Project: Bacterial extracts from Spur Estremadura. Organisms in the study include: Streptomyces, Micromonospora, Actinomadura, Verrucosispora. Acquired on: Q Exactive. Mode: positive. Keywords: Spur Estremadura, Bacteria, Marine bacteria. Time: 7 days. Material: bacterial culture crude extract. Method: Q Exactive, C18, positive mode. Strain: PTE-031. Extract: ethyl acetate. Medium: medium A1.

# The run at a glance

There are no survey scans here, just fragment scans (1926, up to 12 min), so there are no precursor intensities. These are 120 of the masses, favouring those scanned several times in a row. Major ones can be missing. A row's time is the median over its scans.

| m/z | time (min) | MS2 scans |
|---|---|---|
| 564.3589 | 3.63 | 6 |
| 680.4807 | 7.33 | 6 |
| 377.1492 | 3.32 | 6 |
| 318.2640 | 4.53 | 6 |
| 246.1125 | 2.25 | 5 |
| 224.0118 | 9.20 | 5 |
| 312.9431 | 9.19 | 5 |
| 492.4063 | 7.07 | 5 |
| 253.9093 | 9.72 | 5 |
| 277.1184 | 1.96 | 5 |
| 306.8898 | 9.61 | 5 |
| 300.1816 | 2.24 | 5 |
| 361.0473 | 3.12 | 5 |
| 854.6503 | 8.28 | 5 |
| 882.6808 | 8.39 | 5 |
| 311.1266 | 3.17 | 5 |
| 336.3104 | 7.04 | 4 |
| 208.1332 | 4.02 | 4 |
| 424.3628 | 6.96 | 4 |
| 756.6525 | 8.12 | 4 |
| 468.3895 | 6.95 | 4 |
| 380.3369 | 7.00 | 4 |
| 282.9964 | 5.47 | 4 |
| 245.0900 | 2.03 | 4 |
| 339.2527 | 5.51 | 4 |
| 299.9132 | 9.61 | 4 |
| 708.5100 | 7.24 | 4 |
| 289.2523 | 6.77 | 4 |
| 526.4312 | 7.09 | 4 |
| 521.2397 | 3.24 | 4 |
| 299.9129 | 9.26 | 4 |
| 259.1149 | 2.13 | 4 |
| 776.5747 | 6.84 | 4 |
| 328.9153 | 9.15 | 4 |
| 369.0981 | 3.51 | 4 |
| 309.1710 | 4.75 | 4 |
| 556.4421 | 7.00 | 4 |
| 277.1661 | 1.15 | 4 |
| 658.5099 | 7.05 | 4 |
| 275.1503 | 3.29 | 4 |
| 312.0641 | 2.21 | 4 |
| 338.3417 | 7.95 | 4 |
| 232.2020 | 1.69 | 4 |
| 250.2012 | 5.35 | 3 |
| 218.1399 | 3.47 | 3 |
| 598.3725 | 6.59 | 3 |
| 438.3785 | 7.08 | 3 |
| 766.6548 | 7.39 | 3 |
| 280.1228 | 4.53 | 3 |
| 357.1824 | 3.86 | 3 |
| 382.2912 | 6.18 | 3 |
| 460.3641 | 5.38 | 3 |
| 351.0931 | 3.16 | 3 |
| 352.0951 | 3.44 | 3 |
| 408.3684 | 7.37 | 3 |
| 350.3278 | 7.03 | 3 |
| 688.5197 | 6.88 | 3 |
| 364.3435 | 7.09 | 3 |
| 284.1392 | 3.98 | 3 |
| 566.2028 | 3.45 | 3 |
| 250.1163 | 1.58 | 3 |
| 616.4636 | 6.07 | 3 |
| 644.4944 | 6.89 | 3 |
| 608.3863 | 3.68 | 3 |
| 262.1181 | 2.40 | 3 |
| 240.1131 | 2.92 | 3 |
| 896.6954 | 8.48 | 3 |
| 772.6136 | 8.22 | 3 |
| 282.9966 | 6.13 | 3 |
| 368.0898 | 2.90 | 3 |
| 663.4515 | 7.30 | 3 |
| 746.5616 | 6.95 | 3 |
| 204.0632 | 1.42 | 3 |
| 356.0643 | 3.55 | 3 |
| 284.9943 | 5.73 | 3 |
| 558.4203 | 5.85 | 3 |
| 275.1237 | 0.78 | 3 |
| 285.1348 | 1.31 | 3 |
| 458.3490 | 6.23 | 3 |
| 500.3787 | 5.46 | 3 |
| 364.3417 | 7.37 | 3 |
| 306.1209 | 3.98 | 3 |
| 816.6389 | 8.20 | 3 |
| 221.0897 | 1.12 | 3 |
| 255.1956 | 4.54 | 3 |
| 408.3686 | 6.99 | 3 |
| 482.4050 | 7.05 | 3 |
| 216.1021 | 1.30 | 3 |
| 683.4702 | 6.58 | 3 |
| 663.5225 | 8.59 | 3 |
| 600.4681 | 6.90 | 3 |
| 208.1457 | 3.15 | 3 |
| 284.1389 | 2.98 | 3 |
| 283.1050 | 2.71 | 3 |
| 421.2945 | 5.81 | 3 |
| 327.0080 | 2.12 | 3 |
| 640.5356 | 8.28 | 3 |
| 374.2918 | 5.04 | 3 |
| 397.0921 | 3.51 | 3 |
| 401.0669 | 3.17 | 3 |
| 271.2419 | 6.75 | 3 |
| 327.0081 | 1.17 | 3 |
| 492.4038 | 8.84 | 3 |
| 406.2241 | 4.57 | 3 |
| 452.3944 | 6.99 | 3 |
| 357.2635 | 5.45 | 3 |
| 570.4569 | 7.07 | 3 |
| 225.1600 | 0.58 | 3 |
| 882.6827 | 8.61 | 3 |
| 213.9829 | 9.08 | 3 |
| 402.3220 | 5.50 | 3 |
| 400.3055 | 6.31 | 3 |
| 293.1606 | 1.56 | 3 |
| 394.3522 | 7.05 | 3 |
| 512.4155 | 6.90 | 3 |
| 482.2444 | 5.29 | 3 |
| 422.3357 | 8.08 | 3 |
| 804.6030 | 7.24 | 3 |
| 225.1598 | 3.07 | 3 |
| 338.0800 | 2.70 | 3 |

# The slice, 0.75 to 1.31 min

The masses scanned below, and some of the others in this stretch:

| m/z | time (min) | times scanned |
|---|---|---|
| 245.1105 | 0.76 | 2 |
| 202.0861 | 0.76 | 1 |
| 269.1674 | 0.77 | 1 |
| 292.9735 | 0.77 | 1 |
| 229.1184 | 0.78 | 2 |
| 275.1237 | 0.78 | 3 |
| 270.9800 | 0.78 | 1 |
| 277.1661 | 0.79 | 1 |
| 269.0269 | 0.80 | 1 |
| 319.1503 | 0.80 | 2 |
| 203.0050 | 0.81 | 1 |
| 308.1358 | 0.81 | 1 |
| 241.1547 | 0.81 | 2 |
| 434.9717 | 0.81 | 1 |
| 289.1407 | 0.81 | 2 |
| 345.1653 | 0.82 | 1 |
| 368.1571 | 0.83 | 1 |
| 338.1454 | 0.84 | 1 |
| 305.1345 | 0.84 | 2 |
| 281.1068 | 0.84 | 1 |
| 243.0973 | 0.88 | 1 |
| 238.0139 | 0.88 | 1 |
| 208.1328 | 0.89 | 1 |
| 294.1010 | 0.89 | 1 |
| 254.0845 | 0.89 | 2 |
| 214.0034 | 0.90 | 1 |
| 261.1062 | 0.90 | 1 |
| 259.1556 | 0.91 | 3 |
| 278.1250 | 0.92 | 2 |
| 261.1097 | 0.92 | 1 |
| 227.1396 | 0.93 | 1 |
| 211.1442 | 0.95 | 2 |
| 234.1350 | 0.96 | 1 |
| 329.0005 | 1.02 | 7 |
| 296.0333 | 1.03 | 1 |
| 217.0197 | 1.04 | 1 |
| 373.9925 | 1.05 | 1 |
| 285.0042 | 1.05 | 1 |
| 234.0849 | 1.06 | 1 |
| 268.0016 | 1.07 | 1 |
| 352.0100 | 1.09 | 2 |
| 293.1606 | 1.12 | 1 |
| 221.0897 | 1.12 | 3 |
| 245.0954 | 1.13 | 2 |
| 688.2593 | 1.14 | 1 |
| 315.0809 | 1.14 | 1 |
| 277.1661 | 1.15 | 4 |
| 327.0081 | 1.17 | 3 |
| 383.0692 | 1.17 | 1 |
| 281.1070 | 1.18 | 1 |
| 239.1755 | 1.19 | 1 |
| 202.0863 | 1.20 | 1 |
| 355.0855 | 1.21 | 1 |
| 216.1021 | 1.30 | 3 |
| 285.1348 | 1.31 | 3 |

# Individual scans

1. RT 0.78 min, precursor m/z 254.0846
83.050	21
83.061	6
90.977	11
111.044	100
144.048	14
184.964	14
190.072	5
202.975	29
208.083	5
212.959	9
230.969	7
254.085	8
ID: Likely formula C12H15NO3S ([M+H]+, ion C12H16NO3S+). (p = 0.81).
Assigned peaks:
83.050: C5H7O+ (C7H9NO2S lost)
111.044: C6H7O2+ (C6H9NOS lost)
144.048: C6H10NOS+ (C6H6O2 lost)
254.085: precursor
Possible structures for C12H15NO3S [M+H]+ (probability):
OCc1ccc(CNCC(O)c2ccsc2)o1 0.19
not listed 0.81

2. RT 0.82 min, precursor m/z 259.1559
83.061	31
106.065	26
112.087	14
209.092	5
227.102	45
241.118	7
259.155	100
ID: Best ion formula, uncertain: C14H19N4O+. (p = 0.51).
Assigned peaks:
83.061: C4H7N2+ (C10H12N2O lost)
106.065: C7H8N+ (C7H11N3O lost)
112.087: C5H10N3+ (C9H9NO lost)
259.155: precursor

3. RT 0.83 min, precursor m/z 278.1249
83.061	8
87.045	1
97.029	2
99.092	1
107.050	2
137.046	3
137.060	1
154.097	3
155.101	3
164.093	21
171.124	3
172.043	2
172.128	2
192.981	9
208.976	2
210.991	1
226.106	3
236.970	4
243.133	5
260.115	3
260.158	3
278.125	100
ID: Mass differences fit H2O to 260.115. Small ions: 99.092 C5H11N2+, 97.029 C5H5O2+, 87.045 C4H7O2+, 83.061 C4H7N2+.

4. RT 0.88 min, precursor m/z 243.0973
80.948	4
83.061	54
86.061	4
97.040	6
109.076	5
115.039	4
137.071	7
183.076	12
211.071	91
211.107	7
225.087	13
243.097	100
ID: Best ion formula, uncertain: C10H15N2O5+. (p = 0.85).
Assigned peaks:
83.061: C4H7N2+ (C6H8O5 lost)
86.061: C4H8NO+ (C6H7NO4 lost)
97.040: C4H5N2O+ (C6H10O4 lost)
109.076: C6H9N2+ (C4H6O5 lost)
115.039: C5H7O3+ (C5H8N2O2 lost)
137.071: C7H9N2O+ (C3H6O4 lost)
183.076: C8H11N2O3+ (C2H4O2 lost)
211.071: C9H11N2O4+ (CH4O lost)
225.087: C10H13N2O4+ (H2O lost)
243.097: precursor

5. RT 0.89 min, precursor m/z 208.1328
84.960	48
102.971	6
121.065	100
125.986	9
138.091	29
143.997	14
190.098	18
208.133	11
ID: Ion formula C12H18NO2+; adduct and structure open. (p = 1.00). Likely class: Phenols.
Assigned peaks:
121.065: C8H9O+ (C4H9NO lost)
138.091: C8H12NO+ (C4H6O lost)
208.133: precursor

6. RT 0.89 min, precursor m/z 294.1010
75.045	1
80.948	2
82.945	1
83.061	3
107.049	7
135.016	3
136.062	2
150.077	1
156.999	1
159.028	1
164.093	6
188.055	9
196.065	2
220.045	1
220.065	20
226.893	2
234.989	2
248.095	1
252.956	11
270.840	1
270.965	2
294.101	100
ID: Small ions: 107.049 C7H7O+, 83.061 C4H7N2+, 75.045 C3H7O2+.

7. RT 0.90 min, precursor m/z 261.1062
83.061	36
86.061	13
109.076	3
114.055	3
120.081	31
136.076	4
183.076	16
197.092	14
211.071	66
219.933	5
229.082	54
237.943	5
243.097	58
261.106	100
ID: Small ions: 120.081 C8H10N+, 109.076 C6H9N2+, 86.061 C4H8NO+, 83.061 C4H7N2+. Commonly read as 120.081 (phenylalanine immonium), though other structures fit.

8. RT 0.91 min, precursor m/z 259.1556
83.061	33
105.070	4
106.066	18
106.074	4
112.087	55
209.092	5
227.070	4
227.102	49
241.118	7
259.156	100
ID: Best ion formula, uncertain: C14H19N4O+. (p = 0.51).
Assigned peaks:
83.061: C4H7N2+ (C10H12N2O lost)
105.070: C8H9+ (C6H10N4O lost)
106.066: C7H8N+ (C7H11N3O lost)
112.087: C5H10N3+ (C9H9NO lost)
259.156: precursor

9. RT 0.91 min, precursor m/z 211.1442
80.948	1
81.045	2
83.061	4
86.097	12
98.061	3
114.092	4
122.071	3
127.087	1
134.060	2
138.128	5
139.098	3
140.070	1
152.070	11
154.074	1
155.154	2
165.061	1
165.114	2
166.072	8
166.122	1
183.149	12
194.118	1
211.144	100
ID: Likely formula C11H18N2O2 ([M+H]+, ion C11H19N2O2+). (p = 0.96).
Assigned peaks:
81.045: C4H5N2+ (C7H14O2 lost)
83.061: C4H7N2+ (C7H12O2 lost)
86.097: C5H12N+ (C6H7NO2 lost)
98.061: C5H8NO+ (C6H11NO lost)
114.092: C6H12NO+ (C5H7NO lost)
127.087: C6H11N2O+ (C5H8O lost)
134.060: C8H8NO+
138.128: C9H16N+ (C2H3NO2 lost)
140.070: C7H10NO2+ (C4H9N lost)
152.070: C8H10NO2+ (C3H9N lost)
155.154: C9H19N2+ (C2O2 lost)
165.114: C10H15NO+•
166.122: C10H16NO+ (CH3NO lost)
183.149: C10H19N2O+ (CO lost)
194.118: C11H16NO2+ (NH3 lost)
211.144: precursor
Possible structures for C11H18N2O2 [M+H]+ (probability):
Cyclo(proline-leucine), CC(C)CC1NC(=O)C2CCCN2C1=O 0.36
not listed 0.64

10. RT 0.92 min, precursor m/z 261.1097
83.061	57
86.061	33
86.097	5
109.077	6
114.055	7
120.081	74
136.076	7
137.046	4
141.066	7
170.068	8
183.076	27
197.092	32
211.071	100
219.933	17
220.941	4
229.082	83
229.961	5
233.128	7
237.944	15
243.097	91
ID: Small ions: 141.066 C6H9N2O2+, 120.081 C8H10N+, 114.055 C5H8NO2+, 109.077 C6H9N2+, 86.097 C5H12N+, 86.061 C4H8NO+, 83.061 C4H7N2+. Commonly read as 120.081 (phenylalanine immonium), though other structures fit.

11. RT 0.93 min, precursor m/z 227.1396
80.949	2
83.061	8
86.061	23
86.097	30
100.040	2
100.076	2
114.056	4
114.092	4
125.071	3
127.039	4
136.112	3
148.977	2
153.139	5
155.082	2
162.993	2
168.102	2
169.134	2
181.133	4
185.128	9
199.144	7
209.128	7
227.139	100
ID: Likely formula C11H18N2O3 ([M+H]+, ion C11H19N2O3+). (p = 0.94).
Assigned peaks:
83.061: C4H7N2+ (C7H12O3 lost)
86.061: C4H8NO+ (C7H11NO2 lost)
86.097: C5H12N+ (C6H7NO3 lost)
100.040: C4H6NO2+ (C7H13NO lost)
100.076: C5H10NO+ (C6H9NO2 lost)
114.056: C5H8NO2+ (C6H11NO lost)
114.092: C6H12NO+ (C5H7NO2 lost)
125.071: C6H9N2O+ (C5H10O2 lost)
127.039: C6H7O3+ (C5H12N2 lost)
136.112: C9H14N+ (C2H5NO3 lost)
153.139: C9H17N2+ (C2H2O3 lost)
155.082: C7H11N2O2+ (C4H8O lost)
168.102: C9H14NO2+ (C2H5NO lost)
169.134: C9H17N2O+ (C2H2O2 lost)
181.133: C10H17N2O+ (CH2O2 lost)
185.128: C9H17N2O2+ (C2H2O lost)
199.144: C10H19N2O2+ (CO lost)
209.128: C11H17N2O2+ (H2O lost)
227.139: precursor

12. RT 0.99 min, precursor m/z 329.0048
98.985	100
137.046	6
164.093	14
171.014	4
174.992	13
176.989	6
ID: Likely formula C10H14N2O4S2 ([M+K]+, ion C10H14KN2O4S2+). This scan alone may not settle the call. (p = 0.93).
Assigned peaks:
98.985: C2H4KO2+
171.014: C4H11O3S2+ (C6H3KN2O lost)
176.989: C6H6KN2S+ (C4H8O4S lost)

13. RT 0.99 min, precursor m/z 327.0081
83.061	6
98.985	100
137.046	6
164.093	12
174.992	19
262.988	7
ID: Best ion formula, uncertain: C9H19Cl3O4P+.

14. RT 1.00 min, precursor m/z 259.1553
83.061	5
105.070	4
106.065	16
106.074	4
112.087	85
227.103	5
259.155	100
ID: Likely formula C14H18N4O ([M+H]+, ion C14H19N4O+). (p = 0.85).
Assigned peaks:
83.061: C4H7N2+ (C10H12N2O lost)
105.070: C8H9+ (C6H10N4O lost)
106.065: C7H8N+ (C7H11N3O lost)
112.087: C5H10N3+ (C9H9NO lost)
259.155: precursor
Possible structures for C14H18N4O [M+H]+ (probability):
3-amino-N-[2-(1H-imidazol-5-yl)ethyl]-3-phenylpropanamide, NC(CC(=O)NCCc1cnc[nH]1)c1ccccc1 0.21
2-amino-N-[2-(1H-imidazol-5-yl)ethyl]-3-phenylpropanamide, NC(Cc1ccccc1)C(=O)NCCc1cnc[nH]1 0.07
not listed 0.72

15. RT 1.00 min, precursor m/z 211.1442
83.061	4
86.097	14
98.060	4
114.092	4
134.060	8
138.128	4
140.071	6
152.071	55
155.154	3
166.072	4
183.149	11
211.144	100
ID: Ion formula C11H19N2O2+; adduct and structure open. (p = 1.00). Likely class: Carboxylic acids and derivatives.
Assigned peaks:
83.061: C4H7N2+ (C7H12O2 lost)
86.097: C5H12N+ (C6H7NO2 lost)
98.060: C5H8NO+ (C6H11NO lost)
114.092: C6H12NO+ (C5H7NO lost)
134.060: C8H8NO+
138.128: C9H16N+ (C2H3NO2 lost)
140.071: C7H10NO2+ (C4H9N lost)
152.071: C8H10NO2+ (C3H9N lost)
155.154: C9H19N2+ (C2O2 lost)
183.149: C10H19N2O+ (CO lost)
211.144: precursor

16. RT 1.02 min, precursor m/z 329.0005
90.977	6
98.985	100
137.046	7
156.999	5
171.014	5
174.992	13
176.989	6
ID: Likely formula C10H14N2O4S2 ([M+K]+, ion C10H14KN2O4S2+). (p = 0.97). Likely class: Benzene and substituted derivatives.
Assigned peaks:
98.985: C2H4KO2+
156.999: C3H9O3S2+ (C7H5KN2O lost)
171.014: C4H11O3S2+ (C6H3KN2O lost)
176.989: C6H6KN2S+ (C4H8O4S lost)

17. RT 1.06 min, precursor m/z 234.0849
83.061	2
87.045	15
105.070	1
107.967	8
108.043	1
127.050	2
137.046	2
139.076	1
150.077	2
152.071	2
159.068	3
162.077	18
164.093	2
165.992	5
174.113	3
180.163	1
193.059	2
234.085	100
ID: Likely formula C9H13N3O3 ([M+Na]+, ion C9H13N3NaO3+). (p = 0.84). Likely class: Carboxylic acids and derivatives. Another ion of the same compound would help confirm this.
Assigned peaks:
83.061: C4H7N2+ (C5H6NNaO3 lost)
87.045: C4H7O2+ (C5H6N3NaO lost)
105.070: C8H9+ (CH4N3NaO3 lost)
108.043: C4H7NNaO+ (C5H6N2O2 lost)
127.050: C5H7N2O2+ (C4H6NNaO lost)
139.076: C8H11O2+ (CH2N3NaO lost)
152.071: C8H10NO2+ (CH3N2NaO lost)
164.093: C9H12N2O+•
193.059: C7H10N2NaO3+ (C2H3N lost)
234.085: precursor

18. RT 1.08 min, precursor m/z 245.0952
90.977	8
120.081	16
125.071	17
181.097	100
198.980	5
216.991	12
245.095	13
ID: Likely formula C10H16N2O3S ([M+H]+, ion C10H17N2O3S+). (p = 0.99). Likely class: Carboxylic acids and derivatives.
Assigned peaks:
120.081: C8H10N+ (C2H7NO3S lost)
125.071: C6H9N2O+ (C4H8O2S lost)
181.097: C9H13N2O2+ (CH4OS lost)
245.095: precursor
Possible structures for C10H16N2O3S [M+H]+ (probability):
Cyclo(L-Pro-OMet), C[S+]([O-])CCC1NC(=O)C2CCCN2C1=O 0.24
not listed 0.76

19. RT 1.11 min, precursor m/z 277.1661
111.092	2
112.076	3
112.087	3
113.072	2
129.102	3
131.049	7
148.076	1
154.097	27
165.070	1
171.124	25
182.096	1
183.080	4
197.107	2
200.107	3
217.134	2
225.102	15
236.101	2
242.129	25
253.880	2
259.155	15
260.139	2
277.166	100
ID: Best ion formula, uncertain: C14H21N4O2+. (p = 0.63).
Assigned peaks:
111.092: C6H11N2+ (C8H10N2O2 lost)
112.076: C6H10NO+ (C8H11N3O lost)
112.087: C5H10N3+ (C9H11NO2 lost)
113.072: C5H9N2O+ (C9H12N2O lost)
129.102: C6H13N2O+ (C8H8N2O lost)
131.049: C9H7O+ (C5H14N4O lost)
148.076: C9H10NO+ (C5H11N3O lost)
154.097: C7H12N3O+ (C7H9NO lost)
171.124: C7H15N4O+ (C7H6O lost)
182.096: C13H12N+
197.107: C13H13N2+
200.107: C13H14NO+ (CH7N3O lost)
217.134: C13H17N2O+ (CH4N2O lost)
242.129: C14H16N3O+ (H2O + NH3 lost)
259.155: C14H19N4O+ (H2O lost)
260.139: C14H18N3O2+ (NH3 lost)
277.166: precursor

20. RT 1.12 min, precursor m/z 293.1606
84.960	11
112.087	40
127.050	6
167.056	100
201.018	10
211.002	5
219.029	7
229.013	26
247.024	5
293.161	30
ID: Candidate ion formulas, none certain: C14H21N4O3+ 0.23.

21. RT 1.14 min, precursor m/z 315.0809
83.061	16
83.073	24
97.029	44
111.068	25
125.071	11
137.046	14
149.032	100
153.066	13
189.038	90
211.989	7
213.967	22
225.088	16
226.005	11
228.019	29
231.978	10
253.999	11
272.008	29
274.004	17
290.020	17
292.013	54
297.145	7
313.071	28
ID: Small ions: 97.029 C5H5O2+, 83.061 C4H7N2+.

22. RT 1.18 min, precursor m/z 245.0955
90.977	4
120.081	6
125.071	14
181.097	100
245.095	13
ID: Likely formula C10H16N2O3S ([M+H]+, ion C10H17N2O3S+). (p = 0.99). Likely class: Carboxylic acids and derivatives.
Assigned peaks:
120.081: C8H10N+ (C2H7NO3S lost)
125.071: C6H9N2O+ (C4H8O2S lost)
181.097: C9H13N2O2+ (CH4OS lost)
245.095: precursor
Possible structures for C10H16N2O3S [M+H]+ (probability):
Cyclo(L-Pro-OMet), C[S+]([O-])CCC1NC(=O)C2CCCN2C1=O 0.24
not listed 0.76

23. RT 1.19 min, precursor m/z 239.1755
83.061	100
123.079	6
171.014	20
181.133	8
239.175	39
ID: Likely formula C13H22N2O2 ([M+H]+, ion C13H23N2O2+). (p = 0.79).
Assigned peaks:
83.061: C4H7N2+ (C9H16O2 lost)
181.133: C10H17N2O+ (C3H6O lost)
239.175: precursor

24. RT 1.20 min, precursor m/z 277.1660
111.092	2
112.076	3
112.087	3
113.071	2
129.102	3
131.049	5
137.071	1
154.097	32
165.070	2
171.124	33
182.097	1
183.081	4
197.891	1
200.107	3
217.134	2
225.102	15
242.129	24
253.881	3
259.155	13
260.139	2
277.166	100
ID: Best ion formula, uncertain: C14H21N4O2+. (p = 0.63).
Assigned peaks:
111.092: C6H11N2+ (C8H10N2O2 lost)
112.076: C6H10NO+ (C8H11N3O lost)
112.087: C5H10N3+ (C9H11NO2 lost)
113.071: C5H9N2O+ (C9H12N2O lost)
129.102: C6H13N2O+ (C8H8N2O lost)
131.049: C9H7O+ (C5H14N4O lost)
137.071: C7H9N2O+ (C7H12N2O lost)
154.097: C7H12N3O+ (C7H9NO lost)
171.124: C7H15N4O+ (C7H6O lost)
182.097: C13H12N+
200.107: C13H14NO+ (CH7N3O lost)
217.134: C13H17N2O+ (CH4N2O lost)
242.129: C14H16N3O+ (H2O + NH3 lost)
259.155: C14H19N4O+ (H2O lost)
260.139: C14H18N3O2+ (NH3 lost)
277.166: precursor

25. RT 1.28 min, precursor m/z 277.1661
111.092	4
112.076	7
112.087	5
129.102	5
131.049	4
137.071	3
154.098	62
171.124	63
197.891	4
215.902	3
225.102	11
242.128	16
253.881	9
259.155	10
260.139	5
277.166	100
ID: Best ion formula, uncertain: C14H21N4O2+. (p = 0.63).
Assigned peaks:
111.092: C6H11N2+ (C8H10N2O2 lost)
112.076: C6H10NO+ (C8H11N3O lost)
112.087: C5H10N3+ (C9H11NO2 lost)
129.102: C6H13N2O+ (C8H8N2O lost)
131.049: C9H7O+ (C5H14N4O lost)
137.071: C7H9N2O+ (C7H12N2O lost)
154.098: C7H12N3O+ (C7H9NO lost)
171.124: C7H15N4O+ (C7H6O lost)
242.128: C14H16N3O+ (H2O + NH3 lost)
259.155: C14H19N4O+ (H2O lost)
260.139: C14H18N3O2+ (NH3 lost)
277.166: precursor

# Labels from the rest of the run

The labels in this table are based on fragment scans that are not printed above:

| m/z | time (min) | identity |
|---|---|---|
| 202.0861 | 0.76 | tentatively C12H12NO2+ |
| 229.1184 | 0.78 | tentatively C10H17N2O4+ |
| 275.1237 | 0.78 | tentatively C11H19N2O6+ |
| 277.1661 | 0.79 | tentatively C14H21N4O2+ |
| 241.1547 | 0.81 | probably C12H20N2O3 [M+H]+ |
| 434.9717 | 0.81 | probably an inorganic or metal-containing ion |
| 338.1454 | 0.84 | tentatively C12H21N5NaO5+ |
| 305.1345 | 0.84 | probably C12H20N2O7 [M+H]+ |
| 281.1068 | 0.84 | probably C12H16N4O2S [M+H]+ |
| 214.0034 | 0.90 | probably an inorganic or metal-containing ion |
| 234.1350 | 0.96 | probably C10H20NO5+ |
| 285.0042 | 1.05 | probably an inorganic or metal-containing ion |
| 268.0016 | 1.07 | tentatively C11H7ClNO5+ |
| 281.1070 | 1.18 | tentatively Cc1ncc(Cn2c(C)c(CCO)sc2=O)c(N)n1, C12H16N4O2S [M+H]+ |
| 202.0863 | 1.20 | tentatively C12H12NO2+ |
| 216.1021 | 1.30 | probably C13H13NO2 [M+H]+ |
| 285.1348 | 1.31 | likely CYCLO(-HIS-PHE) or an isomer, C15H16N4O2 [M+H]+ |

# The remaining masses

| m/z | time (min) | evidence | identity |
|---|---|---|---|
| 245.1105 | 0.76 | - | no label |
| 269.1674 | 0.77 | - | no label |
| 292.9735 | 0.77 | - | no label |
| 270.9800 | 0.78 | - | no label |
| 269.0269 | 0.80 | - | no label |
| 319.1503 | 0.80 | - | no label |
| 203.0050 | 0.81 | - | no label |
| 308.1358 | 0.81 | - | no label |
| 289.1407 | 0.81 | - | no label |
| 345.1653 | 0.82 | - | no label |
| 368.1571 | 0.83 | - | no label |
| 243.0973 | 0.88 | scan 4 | tentatively C10H15N2O5+ |
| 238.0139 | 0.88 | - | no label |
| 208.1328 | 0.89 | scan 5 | C12H18NO2+ |
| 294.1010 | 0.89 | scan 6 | no label |
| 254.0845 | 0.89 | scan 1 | probably C12H15NO3S [M+H]+ |
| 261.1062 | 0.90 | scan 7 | no label |
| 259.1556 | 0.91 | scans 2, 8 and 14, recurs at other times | probably C14H18N4O [M+H]+ (perhaps background, or a peak's tail) |
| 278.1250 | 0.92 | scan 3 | no label |
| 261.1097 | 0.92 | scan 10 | no label |
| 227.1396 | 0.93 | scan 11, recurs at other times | probably C11H18N2O3 [M+H]+ (perhaps background, or a peak's tail) |
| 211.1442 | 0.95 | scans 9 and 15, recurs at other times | probably C11H18N2O2 [M+H]+ (perhaps background, or a peak's tail) |
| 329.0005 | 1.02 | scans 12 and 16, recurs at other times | probably C10H14N2O4S2 [M+K]+ (perhaps background, or a peak's tail) |
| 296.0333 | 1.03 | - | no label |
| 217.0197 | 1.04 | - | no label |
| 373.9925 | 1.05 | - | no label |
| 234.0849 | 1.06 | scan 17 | probably C9H13N3O3 [M+Na]+ |
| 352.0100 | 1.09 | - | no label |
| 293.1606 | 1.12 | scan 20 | no label |
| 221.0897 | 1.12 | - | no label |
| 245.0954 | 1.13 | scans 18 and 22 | probably C10H16N2O3S [M+H]+ |
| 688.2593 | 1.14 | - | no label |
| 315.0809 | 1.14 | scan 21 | no label |
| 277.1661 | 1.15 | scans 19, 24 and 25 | tentatively C14H21N4O2+ |
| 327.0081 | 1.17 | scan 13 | tentatively C9H19Cl3O4P+ |
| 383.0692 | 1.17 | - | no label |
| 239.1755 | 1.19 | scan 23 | probably C13H22N2O2 [M+H]+ |
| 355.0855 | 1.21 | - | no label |